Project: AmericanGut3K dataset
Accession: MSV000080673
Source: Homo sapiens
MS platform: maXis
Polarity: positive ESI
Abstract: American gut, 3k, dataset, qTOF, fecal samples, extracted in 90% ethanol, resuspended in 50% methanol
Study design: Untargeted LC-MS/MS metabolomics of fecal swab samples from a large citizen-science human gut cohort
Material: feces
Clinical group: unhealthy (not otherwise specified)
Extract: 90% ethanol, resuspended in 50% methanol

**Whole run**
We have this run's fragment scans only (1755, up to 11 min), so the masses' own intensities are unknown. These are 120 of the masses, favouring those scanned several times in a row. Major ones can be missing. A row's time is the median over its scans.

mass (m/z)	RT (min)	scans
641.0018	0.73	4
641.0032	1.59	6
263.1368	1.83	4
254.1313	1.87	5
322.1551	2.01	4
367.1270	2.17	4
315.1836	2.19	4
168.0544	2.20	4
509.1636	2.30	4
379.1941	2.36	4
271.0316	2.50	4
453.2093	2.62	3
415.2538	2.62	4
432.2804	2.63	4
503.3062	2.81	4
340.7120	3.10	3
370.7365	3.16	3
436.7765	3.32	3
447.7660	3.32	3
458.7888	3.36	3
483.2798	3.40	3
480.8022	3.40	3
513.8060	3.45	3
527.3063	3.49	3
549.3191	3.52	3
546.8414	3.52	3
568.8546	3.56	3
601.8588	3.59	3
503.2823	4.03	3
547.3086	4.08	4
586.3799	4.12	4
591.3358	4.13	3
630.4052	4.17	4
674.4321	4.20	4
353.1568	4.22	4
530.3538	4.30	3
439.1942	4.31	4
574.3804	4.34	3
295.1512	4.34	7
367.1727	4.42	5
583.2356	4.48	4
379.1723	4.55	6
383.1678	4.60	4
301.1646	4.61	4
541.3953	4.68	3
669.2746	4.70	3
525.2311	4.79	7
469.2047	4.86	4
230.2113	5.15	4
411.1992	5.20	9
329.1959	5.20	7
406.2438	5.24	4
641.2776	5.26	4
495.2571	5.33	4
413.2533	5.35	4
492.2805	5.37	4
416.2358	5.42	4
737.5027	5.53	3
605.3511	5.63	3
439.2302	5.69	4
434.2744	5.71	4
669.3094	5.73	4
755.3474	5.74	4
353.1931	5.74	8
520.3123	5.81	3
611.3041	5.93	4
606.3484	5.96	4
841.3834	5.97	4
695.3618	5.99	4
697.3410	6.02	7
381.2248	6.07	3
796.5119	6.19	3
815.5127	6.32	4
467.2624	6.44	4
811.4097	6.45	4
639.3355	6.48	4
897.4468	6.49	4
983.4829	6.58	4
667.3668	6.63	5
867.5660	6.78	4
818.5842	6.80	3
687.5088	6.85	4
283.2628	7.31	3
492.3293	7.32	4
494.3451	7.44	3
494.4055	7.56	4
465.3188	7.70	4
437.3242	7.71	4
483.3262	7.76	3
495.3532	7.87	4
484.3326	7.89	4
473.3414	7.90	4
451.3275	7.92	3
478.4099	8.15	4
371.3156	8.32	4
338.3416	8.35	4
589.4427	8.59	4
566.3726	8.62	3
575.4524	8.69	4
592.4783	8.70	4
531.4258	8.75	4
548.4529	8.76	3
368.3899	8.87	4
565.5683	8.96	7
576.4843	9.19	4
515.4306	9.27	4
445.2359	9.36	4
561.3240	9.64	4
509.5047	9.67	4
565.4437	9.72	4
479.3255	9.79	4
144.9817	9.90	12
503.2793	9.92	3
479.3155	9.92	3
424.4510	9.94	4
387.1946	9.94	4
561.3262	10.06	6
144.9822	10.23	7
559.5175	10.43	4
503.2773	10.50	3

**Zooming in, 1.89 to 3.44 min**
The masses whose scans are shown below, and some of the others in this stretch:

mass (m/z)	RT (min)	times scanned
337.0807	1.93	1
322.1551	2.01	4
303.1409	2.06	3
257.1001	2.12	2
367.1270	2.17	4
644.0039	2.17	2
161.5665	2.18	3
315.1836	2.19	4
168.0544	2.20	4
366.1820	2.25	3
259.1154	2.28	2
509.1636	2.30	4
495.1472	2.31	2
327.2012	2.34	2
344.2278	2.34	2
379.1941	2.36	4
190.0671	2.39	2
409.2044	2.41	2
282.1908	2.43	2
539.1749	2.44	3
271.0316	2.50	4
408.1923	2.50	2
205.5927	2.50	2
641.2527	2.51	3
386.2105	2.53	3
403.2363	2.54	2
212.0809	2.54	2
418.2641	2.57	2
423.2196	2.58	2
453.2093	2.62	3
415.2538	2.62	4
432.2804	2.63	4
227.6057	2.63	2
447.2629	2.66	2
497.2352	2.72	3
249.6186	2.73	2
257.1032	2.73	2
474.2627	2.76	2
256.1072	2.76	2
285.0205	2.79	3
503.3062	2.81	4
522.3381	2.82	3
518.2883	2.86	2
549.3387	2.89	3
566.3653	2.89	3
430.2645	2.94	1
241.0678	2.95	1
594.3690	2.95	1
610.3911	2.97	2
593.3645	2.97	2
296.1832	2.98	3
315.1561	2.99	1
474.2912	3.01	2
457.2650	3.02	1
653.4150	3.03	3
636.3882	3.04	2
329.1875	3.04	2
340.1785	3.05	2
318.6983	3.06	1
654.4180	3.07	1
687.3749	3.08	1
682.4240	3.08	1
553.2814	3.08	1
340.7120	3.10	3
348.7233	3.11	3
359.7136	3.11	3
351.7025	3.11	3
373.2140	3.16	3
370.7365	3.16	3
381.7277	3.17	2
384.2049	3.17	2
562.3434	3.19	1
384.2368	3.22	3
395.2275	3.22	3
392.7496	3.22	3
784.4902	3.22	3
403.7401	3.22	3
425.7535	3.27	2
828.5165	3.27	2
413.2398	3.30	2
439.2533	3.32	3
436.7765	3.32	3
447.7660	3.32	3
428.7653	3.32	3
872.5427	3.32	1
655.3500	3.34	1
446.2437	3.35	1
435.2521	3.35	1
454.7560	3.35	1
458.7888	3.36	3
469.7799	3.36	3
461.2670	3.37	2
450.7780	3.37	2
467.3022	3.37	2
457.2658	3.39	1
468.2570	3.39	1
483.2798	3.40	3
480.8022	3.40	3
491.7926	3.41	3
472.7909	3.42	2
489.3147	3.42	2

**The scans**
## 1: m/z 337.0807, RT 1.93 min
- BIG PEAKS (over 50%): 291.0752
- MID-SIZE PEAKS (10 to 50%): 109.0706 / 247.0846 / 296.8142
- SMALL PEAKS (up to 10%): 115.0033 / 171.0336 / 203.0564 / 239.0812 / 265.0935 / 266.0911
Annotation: Precursor loses CH2O2 to 291.0752. Fragments with one fitting formula: 115.0033 C4H3O4+. Formula: undetermined. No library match.

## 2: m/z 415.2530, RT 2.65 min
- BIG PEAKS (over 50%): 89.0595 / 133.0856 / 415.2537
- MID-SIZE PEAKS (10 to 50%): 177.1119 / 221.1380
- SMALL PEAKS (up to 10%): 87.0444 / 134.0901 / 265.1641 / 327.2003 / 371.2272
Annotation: Level 2: Nonaethylene glycol | C18H38O10 | [M+H]+ | OCCOCCOCCOCCOCCOCCOCCOCCOCCO.
Peaks: 87.0444 C4H7O2+; 89.0595 C4H9O2+; 221.1380 C10H21O5+; 265.1641 C12H25O6+; 327.2003 C14H31O8+ (C4H8O2 lost); 371.2272 C16H35O9+ (C2H4O lost); 415.2537 C18H39O10+ (precursor)

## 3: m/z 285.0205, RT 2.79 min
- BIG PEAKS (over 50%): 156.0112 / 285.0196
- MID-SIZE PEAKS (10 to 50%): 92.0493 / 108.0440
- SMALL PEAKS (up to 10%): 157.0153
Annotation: Sulfachloropyridazine, Nc1ccc(S(=O)(=O)Nc2ccc(Cl)nn2)cc1; C10H9ClN4O2S, [M+H]+. No standard was run. Likely class: Benzene and substituted derivatives.
Peaks: 92.0493 C6H6N+; 108.0440 C6H6NO+; 156.0112 C6H6NO2S+; 285.0196 C10H10ClN4O2S+ (precursor)
Chance of each structure for C10H9ClN4O2S [M+H]+: Sulfachloropyridazine, Nc1ccc(S(=O)(=O)Nc2ccc(Cl)nn2)cc1: 91%; Sulfaclozine, Nc1ccc(S(=O)(=O)Nc2cncc(Cl)n2)cc1: 4%; something else: 5%

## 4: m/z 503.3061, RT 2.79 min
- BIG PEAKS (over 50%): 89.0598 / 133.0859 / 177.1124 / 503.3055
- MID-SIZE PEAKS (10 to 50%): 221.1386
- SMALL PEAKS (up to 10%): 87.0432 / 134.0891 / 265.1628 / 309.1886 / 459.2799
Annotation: Level 2: undecaethylene glycol | C22H46O12 | [M+H]+ | OCCOCCOCCOCCOCCOCCOCCOCCOCCOCCOCCO.
Peaks: 87.0432 C4H7O2+; 89.0598 C4H9O2+; 221.1386 C10H21O5+; 265.1628 C12H25O6+; 503.3055 C22H47O12+ (precursor)

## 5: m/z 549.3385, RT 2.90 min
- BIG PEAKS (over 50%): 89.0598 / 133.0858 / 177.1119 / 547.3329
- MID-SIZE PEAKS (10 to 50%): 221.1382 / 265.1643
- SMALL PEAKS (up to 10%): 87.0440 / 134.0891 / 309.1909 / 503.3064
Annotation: Fragments with one fitting formula: 89.0598 C4H9O2+, 87.0440 C4H7O2+. Often a marker: 89.0598 (polyethylene glycol unit); isomers are possible. Formula: undetermined. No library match.

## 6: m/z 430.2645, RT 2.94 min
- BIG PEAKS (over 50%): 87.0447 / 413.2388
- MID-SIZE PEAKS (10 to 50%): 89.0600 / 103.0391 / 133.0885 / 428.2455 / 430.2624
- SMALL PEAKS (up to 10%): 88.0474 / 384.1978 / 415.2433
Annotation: Best ion formula, uncertain: C18H40NO10+. This ion alone may not settle the call.
Peaks: 87.0447 C4H7O2+; 89.0600 C4H9O2+; 103.0391 C4H7O3+; 413.2388 C18H37O10+ (NH3 lost); 430.2624 C18H40NO10+ (precursor)

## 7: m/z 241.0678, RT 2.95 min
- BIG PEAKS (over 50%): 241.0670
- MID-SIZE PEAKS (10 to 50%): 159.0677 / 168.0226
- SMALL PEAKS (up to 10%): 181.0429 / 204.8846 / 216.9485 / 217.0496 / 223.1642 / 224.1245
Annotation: Best ion formula, uncertain: C9H14NaO6+.

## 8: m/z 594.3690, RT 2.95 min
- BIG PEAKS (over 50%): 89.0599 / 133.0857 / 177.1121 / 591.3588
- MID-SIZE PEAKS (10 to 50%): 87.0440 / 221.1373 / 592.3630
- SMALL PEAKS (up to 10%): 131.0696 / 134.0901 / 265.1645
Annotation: Likely formula C25H52O14 ([M+NH4]+, ion C25H56NO14+).
Peaks: 87.0440 C4H7O2+; 89.0599 C4H9O2+; 131.0696 C6H11O3+; 221.1373 C10H21O5+; 265.1645 C12H25O6+
Chance of each structure for C25H52O14 [M+NH4]+: OCCOCCOCCOCCOCCOCCOCCOCCOCCOCCOCCOCCOCO (in silico): 8%; OCCOCCOCCOCCOCCOCCOCCOCCOCCOCCOCCOCC(O)CO (in silico): 5%; something else: 87%

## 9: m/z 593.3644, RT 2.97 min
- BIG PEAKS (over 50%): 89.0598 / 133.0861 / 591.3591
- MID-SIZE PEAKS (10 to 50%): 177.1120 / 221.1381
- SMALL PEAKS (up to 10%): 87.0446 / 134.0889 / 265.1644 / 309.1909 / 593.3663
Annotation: Fragments with one fitting formula: 89.0598 C4H9O2+, 87.0446 C4H7O2+. Often a marker: 89.0598 (polyethylene glycol unit); isomers are possible. Formula: undetermined. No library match.

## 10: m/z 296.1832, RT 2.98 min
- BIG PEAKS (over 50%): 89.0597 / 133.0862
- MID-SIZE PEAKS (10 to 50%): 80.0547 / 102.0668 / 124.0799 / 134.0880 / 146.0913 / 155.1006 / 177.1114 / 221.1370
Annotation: Fragments with one fitting formula: 146.0913 C5H12N3O2+, 89.0597 C4H9O2+. Often a marker: 89.0597 (polyethylene glycol unit); isomers are possible. Formula: undetermined. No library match.

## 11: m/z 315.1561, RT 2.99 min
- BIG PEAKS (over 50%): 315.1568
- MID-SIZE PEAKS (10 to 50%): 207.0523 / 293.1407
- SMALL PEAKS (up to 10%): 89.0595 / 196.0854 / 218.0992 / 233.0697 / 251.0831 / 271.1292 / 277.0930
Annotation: Fragments with one fitting formula: 89.0595 C4H9O2+. Often a marker: 89.0595 (polyethylene glycol unit); isomers are possible. Formula: undetermined. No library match.

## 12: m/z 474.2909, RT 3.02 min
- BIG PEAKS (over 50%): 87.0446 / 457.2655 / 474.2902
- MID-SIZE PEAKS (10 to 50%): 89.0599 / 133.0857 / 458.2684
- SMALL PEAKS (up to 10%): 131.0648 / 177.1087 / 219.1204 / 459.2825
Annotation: Likely formula C20H40O11 ([M+NH4]+, ion C20H44NO11+). Likely class: Organooxygen compounds.
Peaks: 87.0446 C4H7O2+; 89.0599 C4H9O2+; 457.2655 C20H41O11+ (NH3 lost); 474.2902 C20H44NO11+ (precursor)
Chance of each structure for C20H40O11 [M+NH4]+: CC(=O)OCCOCCOCCOCCOCCOCCOCCOCCOCCO (in silico): 20%; something else: 80%

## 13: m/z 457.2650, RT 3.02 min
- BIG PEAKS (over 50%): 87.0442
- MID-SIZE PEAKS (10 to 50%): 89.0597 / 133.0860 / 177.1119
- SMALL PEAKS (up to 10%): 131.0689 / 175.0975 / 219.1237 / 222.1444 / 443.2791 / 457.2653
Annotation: Appears at about the same time as scan 12, and together they fit one molecule, C20H40O11, as [M+NH4]+ there and [M+H]+ here. The ion is then C20H41O11+.
Peaks: 87.0442 C4H7O2+; 89.0597 C4H9O2+; 219.1237 C10H19O5+; 457.2653 C20H41O11+ (precursor)
Chance of each structure for C20H40O11 [M+H]+: CC(=O)OCCOCCOCCOCCOCCOCCOCCOCCOCCO (in silico): 19%; something else: 81%

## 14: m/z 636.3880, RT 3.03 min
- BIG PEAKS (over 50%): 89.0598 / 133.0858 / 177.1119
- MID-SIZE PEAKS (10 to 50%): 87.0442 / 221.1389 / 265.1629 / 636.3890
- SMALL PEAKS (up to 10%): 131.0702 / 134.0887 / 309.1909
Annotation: Fragments with one fitting formula: 89.0598 C4H9O2+, 87.0442 C4H7O2+. Often a marker: 89.0598 (polyethylene glycol unit); isomers are possible. Candidate ion formulas, none certain: C31H59NO10P+, score 0.18. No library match.

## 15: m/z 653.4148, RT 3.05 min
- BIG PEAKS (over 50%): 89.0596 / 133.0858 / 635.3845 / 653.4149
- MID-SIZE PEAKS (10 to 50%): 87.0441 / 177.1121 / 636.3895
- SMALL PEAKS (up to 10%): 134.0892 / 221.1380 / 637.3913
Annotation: Fragments with one fitting formula: 89.0596 C4H9O2+, 87.0441 C4H7O2+. Often a marker: 89.0596 (polyethylene glycol unit); isomers are possible. Formula: undetermined. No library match.

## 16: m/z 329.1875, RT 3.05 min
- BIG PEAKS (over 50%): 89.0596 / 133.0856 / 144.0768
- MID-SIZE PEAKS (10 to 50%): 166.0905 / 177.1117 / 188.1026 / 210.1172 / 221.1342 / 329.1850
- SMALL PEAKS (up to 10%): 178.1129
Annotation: Best ion formula, uncertain: C19H25N2O3+. A better scan would help confirm this.

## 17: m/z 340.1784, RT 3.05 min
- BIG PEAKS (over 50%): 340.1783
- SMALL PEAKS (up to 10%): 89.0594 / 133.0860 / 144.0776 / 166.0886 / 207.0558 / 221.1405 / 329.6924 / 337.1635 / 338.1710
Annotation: Fragments with one fitting formula: 89.0594 C4H9O2+. Often a marker: 89.0594 (polyethylene glycol unit); isomers are possible. Formula: undetermined. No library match.

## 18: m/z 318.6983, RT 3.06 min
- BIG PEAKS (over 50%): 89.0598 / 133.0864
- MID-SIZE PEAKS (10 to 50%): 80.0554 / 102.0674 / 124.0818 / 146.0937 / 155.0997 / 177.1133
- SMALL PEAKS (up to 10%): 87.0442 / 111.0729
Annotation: Fragments with one fitting formula: 89.0598 C4H9O2+, 87.0442 C4H7O2+. Often a marker: 89.0598 (polyethylene glycol unit); isomers are possible. Formula: undetermined. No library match.

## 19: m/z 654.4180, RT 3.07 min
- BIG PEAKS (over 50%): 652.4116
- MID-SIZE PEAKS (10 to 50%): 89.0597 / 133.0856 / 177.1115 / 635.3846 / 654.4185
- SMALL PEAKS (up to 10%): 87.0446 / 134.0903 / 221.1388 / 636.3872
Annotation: [M+NH4]+ of C28H58O15; best candidate, uncertain: HO-PEG14-OH, OCCOCCOCCOCCOCCOCCOCCOCCOCCOCCOCCOCCOCCOCCO. What was isolated is the M+2 isotope of that ion.

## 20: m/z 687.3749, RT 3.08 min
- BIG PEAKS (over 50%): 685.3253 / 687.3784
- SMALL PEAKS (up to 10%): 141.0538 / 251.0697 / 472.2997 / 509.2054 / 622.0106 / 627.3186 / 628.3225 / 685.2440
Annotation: Best ion formula, uncertain: C29H60NaO16+. This ion alone may not settle the call.

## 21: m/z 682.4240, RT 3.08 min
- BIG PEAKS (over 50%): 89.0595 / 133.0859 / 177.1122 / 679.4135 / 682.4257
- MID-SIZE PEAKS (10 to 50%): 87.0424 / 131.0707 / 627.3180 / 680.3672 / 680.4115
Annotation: Fragments with one fitting formula: 131.0707 C6H11O3+, 89.0595 C4H9O2+. Often a marker: 89.0595 (polyethylene glycol unit); isomers are possible. Formula: undetermined. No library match.

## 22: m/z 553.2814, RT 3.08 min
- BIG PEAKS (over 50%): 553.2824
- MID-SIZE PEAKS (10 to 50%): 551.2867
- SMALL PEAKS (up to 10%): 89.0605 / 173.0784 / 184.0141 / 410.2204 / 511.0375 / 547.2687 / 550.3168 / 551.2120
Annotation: Best ion formula, uncertain: C23H46NaO13+. This ion alone may not settle the call.

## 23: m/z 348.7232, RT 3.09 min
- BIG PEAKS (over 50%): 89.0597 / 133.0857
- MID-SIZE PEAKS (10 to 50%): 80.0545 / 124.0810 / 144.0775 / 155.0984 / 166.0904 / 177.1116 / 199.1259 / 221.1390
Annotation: Fragments with one fitting formula: 89.0597 C4H9O2+. Often a marker: 89.0597 (polyethylene glycol unit); isomers are possible. Formula: undetermined. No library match.

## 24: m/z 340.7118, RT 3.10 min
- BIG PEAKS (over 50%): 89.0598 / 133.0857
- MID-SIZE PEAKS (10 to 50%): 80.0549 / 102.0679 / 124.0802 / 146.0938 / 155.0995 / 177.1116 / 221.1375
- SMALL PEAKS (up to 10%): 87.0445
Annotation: Fragments with one fitting formula: 89.0598 C4H9O2+, 87.0445 C4H7O2+. Often a marker: 89.0598 (polyethylene glycol unit); isomers are possible. Formula: undetermined. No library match.

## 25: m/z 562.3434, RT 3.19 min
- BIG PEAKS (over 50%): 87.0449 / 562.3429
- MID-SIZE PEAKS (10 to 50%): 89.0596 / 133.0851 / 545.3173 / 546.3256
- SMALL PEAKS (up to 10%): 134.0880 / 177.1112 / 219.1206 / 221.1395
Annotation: Likely formula C24H48O13 ([M+NH4]+, ion C24H52NO13+).
Peaks: 87.0449 C4H7O2+; 89.0596 C4H9O2+; 221.1395 C13H19NO2+•; 545.3173 C24H49O13+ (NH3 lost); 562.3429 C24H52NO13+ (precursor)
Chance of each structure for C24H48O13 [M+NH4]+: CC(=O)OCCOCCOCCOCCOCCOCCOCCOCCOCCOCCOCCO (in silico): 21%; something else: 79%

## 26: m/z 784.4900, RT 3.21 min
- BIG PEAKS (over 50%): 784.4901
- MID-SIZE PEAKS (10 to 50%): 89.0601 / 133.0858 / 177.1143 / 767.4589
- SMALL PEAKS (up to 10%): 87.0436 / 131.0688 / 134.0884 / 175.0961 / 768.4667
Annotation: The ion is C34H74NO18+. Likely class: Organooxygen compounds.
Peaks: 87.0436 C4H7O2+; 89.0601 C4H9O2+; 175.0961 C8H15O4+; 767.4589 C34H71O18+ (NH3 lost); 784.4901 C34H74NO18+ (precursor)

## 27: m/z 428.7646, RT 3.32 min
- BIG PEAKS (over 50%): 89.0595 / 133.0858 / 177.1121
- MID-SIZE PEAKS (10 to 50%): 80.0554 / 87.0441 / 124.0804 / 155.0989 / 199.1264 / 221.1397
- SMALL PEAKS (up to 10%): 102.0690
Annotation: Fragments with one fitting formula: 89.0595 C4H9O2+, 87.0441 C4H7O2+. Often a marker: 89.0595 (polyethylene glycol unit); isomers are possible. Formula: undetermined. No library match.

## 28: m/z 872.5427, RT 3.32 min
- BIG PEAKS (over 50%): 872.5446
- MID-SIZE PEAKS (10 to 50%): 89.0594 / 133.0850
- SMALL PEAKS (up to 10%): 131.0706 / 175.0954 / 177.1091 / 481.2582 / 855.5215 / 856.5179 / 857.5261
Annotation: Likely OCCOCCOCCOCCOCCOCCOCCOCCOCCOCCOCCOCCOCCOCCOCCOCCOCCOCCOCCO (C38H78O20, [M+NH4]+). Likely class: Organooxygen compounds.
Peaks: 89.0594 C4H9O2+; 131.0706 C6H11O3+; 175.0954 C8H15O4+; 872.5446 C38H82NO20+ (precursor)
Chance of each structure for C38H78O20 [M+NH4]+: OCCOCCOCCOCCOCCOCCOCCOCCOCCOCCOCCOCCOCCOCCOCCOCCOCCOCCOCCO: 73%; something else: 27%

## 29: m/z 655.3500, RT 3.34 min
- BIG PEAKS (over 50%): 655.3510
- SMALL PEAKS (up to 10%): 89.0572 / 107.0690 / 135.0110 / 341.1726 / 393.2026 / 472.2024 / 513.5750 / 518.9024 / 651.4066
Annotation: Best ion formula, uncertain: C28H56NaO15+. This ion alone may not settle the call.

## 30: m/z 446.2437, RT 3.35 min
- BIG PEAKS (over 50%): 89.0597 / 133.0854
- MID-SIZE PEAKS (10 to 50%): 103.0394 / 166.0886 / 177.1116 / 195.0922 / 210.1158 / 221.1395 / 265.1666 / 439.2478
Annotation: Reads as magnesium adduct ion (MgC14H38N4O10+).

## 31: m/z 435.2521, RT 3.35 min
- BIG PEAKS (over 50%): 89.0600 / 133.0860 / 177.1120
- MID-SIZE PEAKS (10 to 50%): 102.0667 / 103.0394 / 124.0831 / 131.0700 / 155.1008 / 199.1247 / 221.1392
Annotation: Fragments with one fitting formula: 103.0394 C4H7O3+, 89.0600 C4H9O2+. Often a marker: 89.0600 (polyethylene glycol unit); isomers are possible. Formula: undetermined. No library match.

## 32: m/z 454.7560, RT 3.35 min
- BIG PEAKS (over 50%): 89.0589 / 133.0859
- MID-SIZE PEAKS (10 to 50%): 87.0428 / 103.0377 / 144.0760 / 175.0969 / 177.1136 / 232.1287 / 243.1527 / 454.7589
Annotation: Fragments with one fitting formula: 144.0760 C5H10N3O2+, 103.0377 C4H7O3+, 89.0589 C4H9O2+, 87.0428 C4H7O2+. Often a marker: 89.0589 (polyethylene glycol unit); isomers are possible. Formula: undetermined. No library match.

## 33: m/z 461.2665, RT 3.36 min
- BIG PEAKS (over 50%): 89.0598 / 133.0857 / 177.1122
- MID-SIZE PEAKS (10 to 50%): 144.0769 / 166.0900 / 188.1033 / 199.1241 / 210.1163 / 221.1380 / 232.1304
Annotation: Fragments with one fitting formula: 89.0598 C4H9O2+. Often a marker: 89.0598 (polyethylene glycol unit); isomers are possible. Formula: undetermined. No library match.

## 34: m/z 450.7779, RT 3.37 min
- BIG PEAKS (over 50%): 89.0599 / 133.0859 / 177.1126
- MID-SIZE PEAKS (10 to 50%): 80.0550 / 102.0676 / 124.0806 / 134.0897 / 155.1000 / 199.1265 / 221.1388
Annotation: Fragments with one fitting formula: 89.0599 C4H9O2+. Often a marker: 89.0599 (polyethylene glycol unit); isomers are possible. Formula: undetermined. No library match.

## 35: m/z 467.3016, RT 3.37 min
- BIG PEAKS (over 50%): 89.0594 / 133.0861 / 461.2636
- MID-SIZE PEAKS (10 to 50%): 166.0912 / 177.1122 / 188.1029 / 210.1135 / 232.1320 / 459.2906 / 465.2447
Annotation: Best ion formula, uncertain: C26H43O7+. A better scan would help confirm this.

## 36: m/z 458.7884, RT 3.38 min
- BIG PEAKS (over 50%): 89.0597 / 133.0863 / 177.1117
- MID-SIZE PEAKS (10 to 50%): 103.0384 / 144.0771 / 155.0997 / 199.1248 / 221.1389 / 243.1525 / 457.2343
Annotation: Fragments with one fitting formula: 103.0384 C4H7O3+, 89.0597 C4H9O2+. Often a marker: 89.0597 (polyethylene glycol unit); isomers are possible. Formula: undetermined. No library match.

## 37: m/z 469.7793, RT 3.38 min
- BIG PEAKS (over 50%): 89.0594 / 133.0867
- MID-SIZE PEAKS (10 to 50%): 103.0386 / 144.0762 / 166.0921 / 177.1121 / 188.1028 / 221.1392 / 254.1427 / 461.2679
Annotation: Fragments with one fitting formula: 144.0762 C5H10N3O2+, 103.0386 C4H7O3+, 89.0594 C4H9O2+. Often a marker: 89.0594 (polyethylene glycol unit); isomers are possible. Formula: undetermined. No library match.

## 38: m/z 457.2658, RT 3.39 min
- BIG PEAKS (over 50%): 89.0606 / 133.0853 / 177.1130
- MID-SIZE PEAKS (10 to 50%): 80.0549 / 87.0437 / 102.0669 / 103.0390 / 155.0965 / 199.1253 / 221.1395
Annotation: Best ion formula, uncertain: C20H41O11+. A better scan would help confirm this.

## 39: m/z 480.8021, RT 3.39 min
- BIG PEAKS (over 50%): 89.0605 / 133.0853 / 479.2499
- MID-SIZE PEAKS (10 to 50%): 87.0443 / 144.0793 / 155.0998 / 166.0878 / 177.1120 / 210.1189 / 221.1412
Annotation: Fragments with one fitting formula: 89.0605 C4H9O2+, 87.0443 C4H7O2+. Often a marker: 89.0605 (polyethylene glycol unit); isomers are possible. Formula: undetermined. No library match.

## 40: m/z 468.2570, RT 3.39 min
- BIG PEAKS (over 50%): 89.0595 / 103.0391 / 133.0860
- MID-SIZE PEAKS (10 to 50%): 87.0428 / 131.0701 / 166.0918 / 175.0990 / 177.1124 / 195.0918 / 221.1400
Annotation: Fragments with one fitting formula: 103.0391 C4H7O3+, 89.0595 C4H9O2+, 87.0428 C4H7O2+. Often a marker: 89.0595 (polyethylene glycol unit); isomers are possible. Formula: undetermined. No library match.

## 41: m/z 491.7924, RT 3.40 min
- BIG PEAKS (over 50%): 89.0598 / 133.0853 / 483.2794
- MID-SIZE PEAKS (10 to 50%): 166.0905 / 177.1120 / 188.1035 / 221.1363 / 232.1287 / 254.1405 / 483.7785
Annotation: Fragments with one fitting formula: 89.0598 C4H9O2+. Often a marker: 89.0598 (polyethylene glycol unit); isomers are possible. Formula: undetermined. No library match.

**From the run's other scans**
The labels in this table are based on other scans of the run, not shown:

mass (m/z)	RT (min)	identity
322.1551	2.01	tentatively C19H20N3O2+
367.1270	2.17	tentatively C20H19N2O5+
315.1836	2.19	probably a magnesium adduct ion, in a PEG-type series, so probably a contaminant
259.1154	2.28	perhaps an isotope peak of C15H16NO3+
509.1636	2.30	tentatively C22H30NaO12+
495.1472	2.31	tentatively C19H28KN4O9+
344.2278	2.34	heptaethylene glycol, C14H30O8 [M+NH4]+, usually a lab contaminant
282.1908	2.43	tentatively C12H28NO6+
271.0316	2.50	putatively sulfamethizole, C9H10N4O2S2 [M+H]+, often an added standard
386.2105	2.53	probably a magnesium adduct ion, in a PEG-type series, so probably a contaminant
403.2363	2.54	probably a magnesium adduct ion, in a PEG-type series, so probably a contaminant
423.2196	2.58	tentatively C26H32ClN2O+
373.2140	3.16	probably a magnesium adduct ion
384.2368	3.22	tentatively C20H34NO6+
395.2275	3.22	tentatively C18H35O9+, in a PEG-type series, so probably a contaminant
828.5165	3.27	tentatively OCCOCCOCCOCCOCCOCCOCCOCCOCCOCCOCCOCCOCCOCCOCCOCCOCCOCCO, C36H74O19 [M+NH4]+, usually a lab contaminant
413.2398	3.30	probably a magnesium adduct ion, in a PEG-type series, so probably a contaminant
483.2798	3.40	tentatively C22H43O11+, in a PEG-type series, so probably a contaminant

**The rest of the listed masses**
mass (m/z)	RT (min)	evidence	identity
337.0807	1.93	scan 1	no label
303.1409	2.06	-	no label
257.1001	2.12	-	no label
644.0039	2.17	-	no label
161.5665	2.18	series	probably an ethoxylated polymer, one of a series with steps of C2H4O
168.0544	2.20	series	probably an ethoxylated polymer, one of a series with steps of C2H4O
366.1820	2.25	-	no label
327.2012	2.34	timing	probably [M+H]+ of the molecule that gives 344.2278 (heptaethylene glycol), usually a lab contaminant
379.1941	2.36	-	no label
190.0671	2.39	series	probably an ethoxylated polymer, one of a series with steps of C2H4O
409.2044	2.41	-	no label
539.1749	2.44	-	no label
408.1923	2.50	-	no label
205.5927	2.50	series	probably an ethoxylated polymer, one of a series with steps of C2H4O
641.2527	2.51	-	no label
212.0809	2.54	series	probably an ethoxylated polymer, one of a series with steps of C2H4O
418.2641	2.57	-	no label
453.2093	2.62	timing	probably [M+K]+ of the molecule that gives 415.2538 (putatively Nonaethylene glycol), usually a lab contaminant
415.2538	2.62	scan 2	putatively Nonaethylene glycol, C18H38O10 [M+H]+, usually a lab contaminant
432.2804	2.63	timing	probably [M+NH4]+ of the molecule that gives 415.2538 (putatively Nonaethylene glycol), usually a lab contaminant
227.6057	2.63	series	probably an ethoxylated polymer, one of a series with steps of C2H4O
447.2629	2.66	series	probably an ethoxylated polymer, one of a series with steps of C2H4O
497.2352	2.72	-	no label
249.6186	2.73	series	probably an ethoxylated polymer, one of a series with steps of C2H4O
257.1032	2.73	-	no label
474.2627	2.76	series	probably an ethoxylated polymer, one of a series with steps of C2H4O
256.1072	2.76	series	probably an ethoxylated polymer, one of a series with steps of C2H4O
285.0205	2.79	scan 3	Sulfachloropyridazine, C10H9ClN4O2S [M+H]+, often an added standard
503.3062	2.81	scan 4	putatively undecaethylene glycol, C22H46O12 [M+H]+, usually a lab contaminant
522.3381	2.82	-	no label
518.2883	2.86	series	probably an ethoxylated polymer, one of a series with steps of C2H4O
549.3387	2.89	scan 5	no label
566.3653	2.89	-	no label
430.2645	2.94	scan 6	tentatively C18H40NO10+
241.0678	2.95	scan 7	tentatively C9H14NaO6+
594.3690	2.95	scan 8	probably C25H52O14 [M+NH4]+
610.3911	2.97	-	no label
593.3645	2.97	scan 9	no label
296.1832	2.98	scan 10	no label
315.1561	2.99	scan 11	no label
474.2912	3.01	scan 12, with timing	probably [M+NH4]+ of the molecule that gives 457.2650 (C20H40O11), in a PEG-type series, so probably a contaminant
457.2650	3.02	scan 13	probably C20H40O11 [M+H]+, in a PEG-type series, so probably a contaminant
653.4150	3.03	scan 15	no label
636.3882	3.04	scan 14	no label
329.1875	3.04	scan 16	tentatively C19H25N2O3+
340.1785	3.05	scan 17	no label
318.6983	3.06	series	probably an ethoxylated polymer, one of a series with steps of C2H4O
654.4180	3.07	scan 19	perhaps an isotope peak of C28H62NO15+
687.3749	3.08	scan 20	tentatively C29H60NaO16+
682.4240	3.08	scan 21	no label
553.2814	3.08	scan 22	tentatively C23H46NaO13+
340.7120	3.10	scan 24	no label
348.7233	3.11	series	probably an ethoxylated polymer, one of a series with steps of C2H4O
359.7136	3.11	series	probably an ethoxylated polymer, one of a series with steps of C2H4O
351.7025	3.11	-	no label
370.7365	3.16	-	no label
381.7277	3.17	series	probably an ethoxylated polymer, one of a series with steps of C2H4O
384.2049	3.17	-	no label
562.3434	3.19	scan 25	probably C24H48O13 [M+NH4]+
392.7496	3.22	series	probably an ethoxylated polymer, one of a series with steps of C2H4O
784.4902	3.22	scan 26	C34H74NO18+
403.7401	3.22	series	probably an ethoxylated polymer, one of a series with steps of C2H4O
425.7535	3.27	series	probably an ethoxylated polymer, one of a series with steps of C2H4O
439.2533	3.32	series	probably an ethoxylated polymer, one of a series with steps of C2H4O
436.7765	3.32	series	probably an ethoxylated polymer, one of a series with steps of C2H4O
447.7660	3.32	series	probably an ethoxylated polymer, one of a series with steps of C2H4O
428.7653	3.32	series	probably an ethoxylated polymer, one of a series with steps of C2H4O
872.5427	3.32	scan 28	likely OCCOCCOCCOCCOCCOCCOCCOCCOCCOCCOCCOCCOCCOCCOCCOCCOCCOCCOCCO, C38H78O20 [M+NH4]+, usually a lab contaminant
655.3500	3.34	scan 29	tentatively C28H56NaO15+
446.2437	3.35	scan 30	probably a magnesium adduct ion, in a PEG-type series, so probably a contaminant
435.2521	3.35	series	probably an ethoxylated polymer, one of a series with steps of C2H4O
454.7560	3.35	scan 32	no label
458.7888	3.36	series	probably an ethoxylated polymer, one of a series with steps of C2H4O
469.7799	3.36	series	probably an ethoxylated polymer, one of a series with steps of C2H4O
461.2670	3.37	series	probably an ethoxylated polymer, one of a series with steps of C2H4O
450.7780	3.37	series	probably an ethoxylated polymer, one of a series with steps of C2H4O
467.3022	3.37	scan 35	tentatively C26H43O7+, in a PEG-type series, so probably a contaminant
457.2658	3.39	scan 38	tentatively C20H41O11+, in a PEG-type series, so probably a contaminant
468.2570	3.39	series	probably an ethoxylated polymer, one of a series with steps of C2H4O
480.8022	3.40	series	probably an ethoxylated polymer, one of a series with steps of C2H4O
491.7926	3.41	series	probably an ethoxylated polymer, one of a series with steps of C2H4O
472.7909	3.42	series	probably an ethoxylated polymer, one of a series with steps of C2H4O
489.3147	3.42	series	probably an ethoxylated polymer, one of a series with steps of C2H4O

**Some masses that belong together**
- At 2.34 min, 2 masses probably come from one molecule, heptaethylene glycol (C14H30O8), usually a lab contaminant: 344.2278 [M+NH4]+ and 327.2012 [M+H]+.
- At 2.62 min, 3 masses probably come from one molecule, putatively Nonaethylene glycol (C18H38O10), usually a lab contaminant: 415.2538 [M+H]+, 432.2804 [M+NH4]+ and 453.2093 [M+K]+.
- At 3.02 min, 2 masses probably come from one molecule, C20H40O11, in a PEG-type series, so probably a contaminant: 457.2650 [M+H]+ and 474.2912 [M+NH4]+.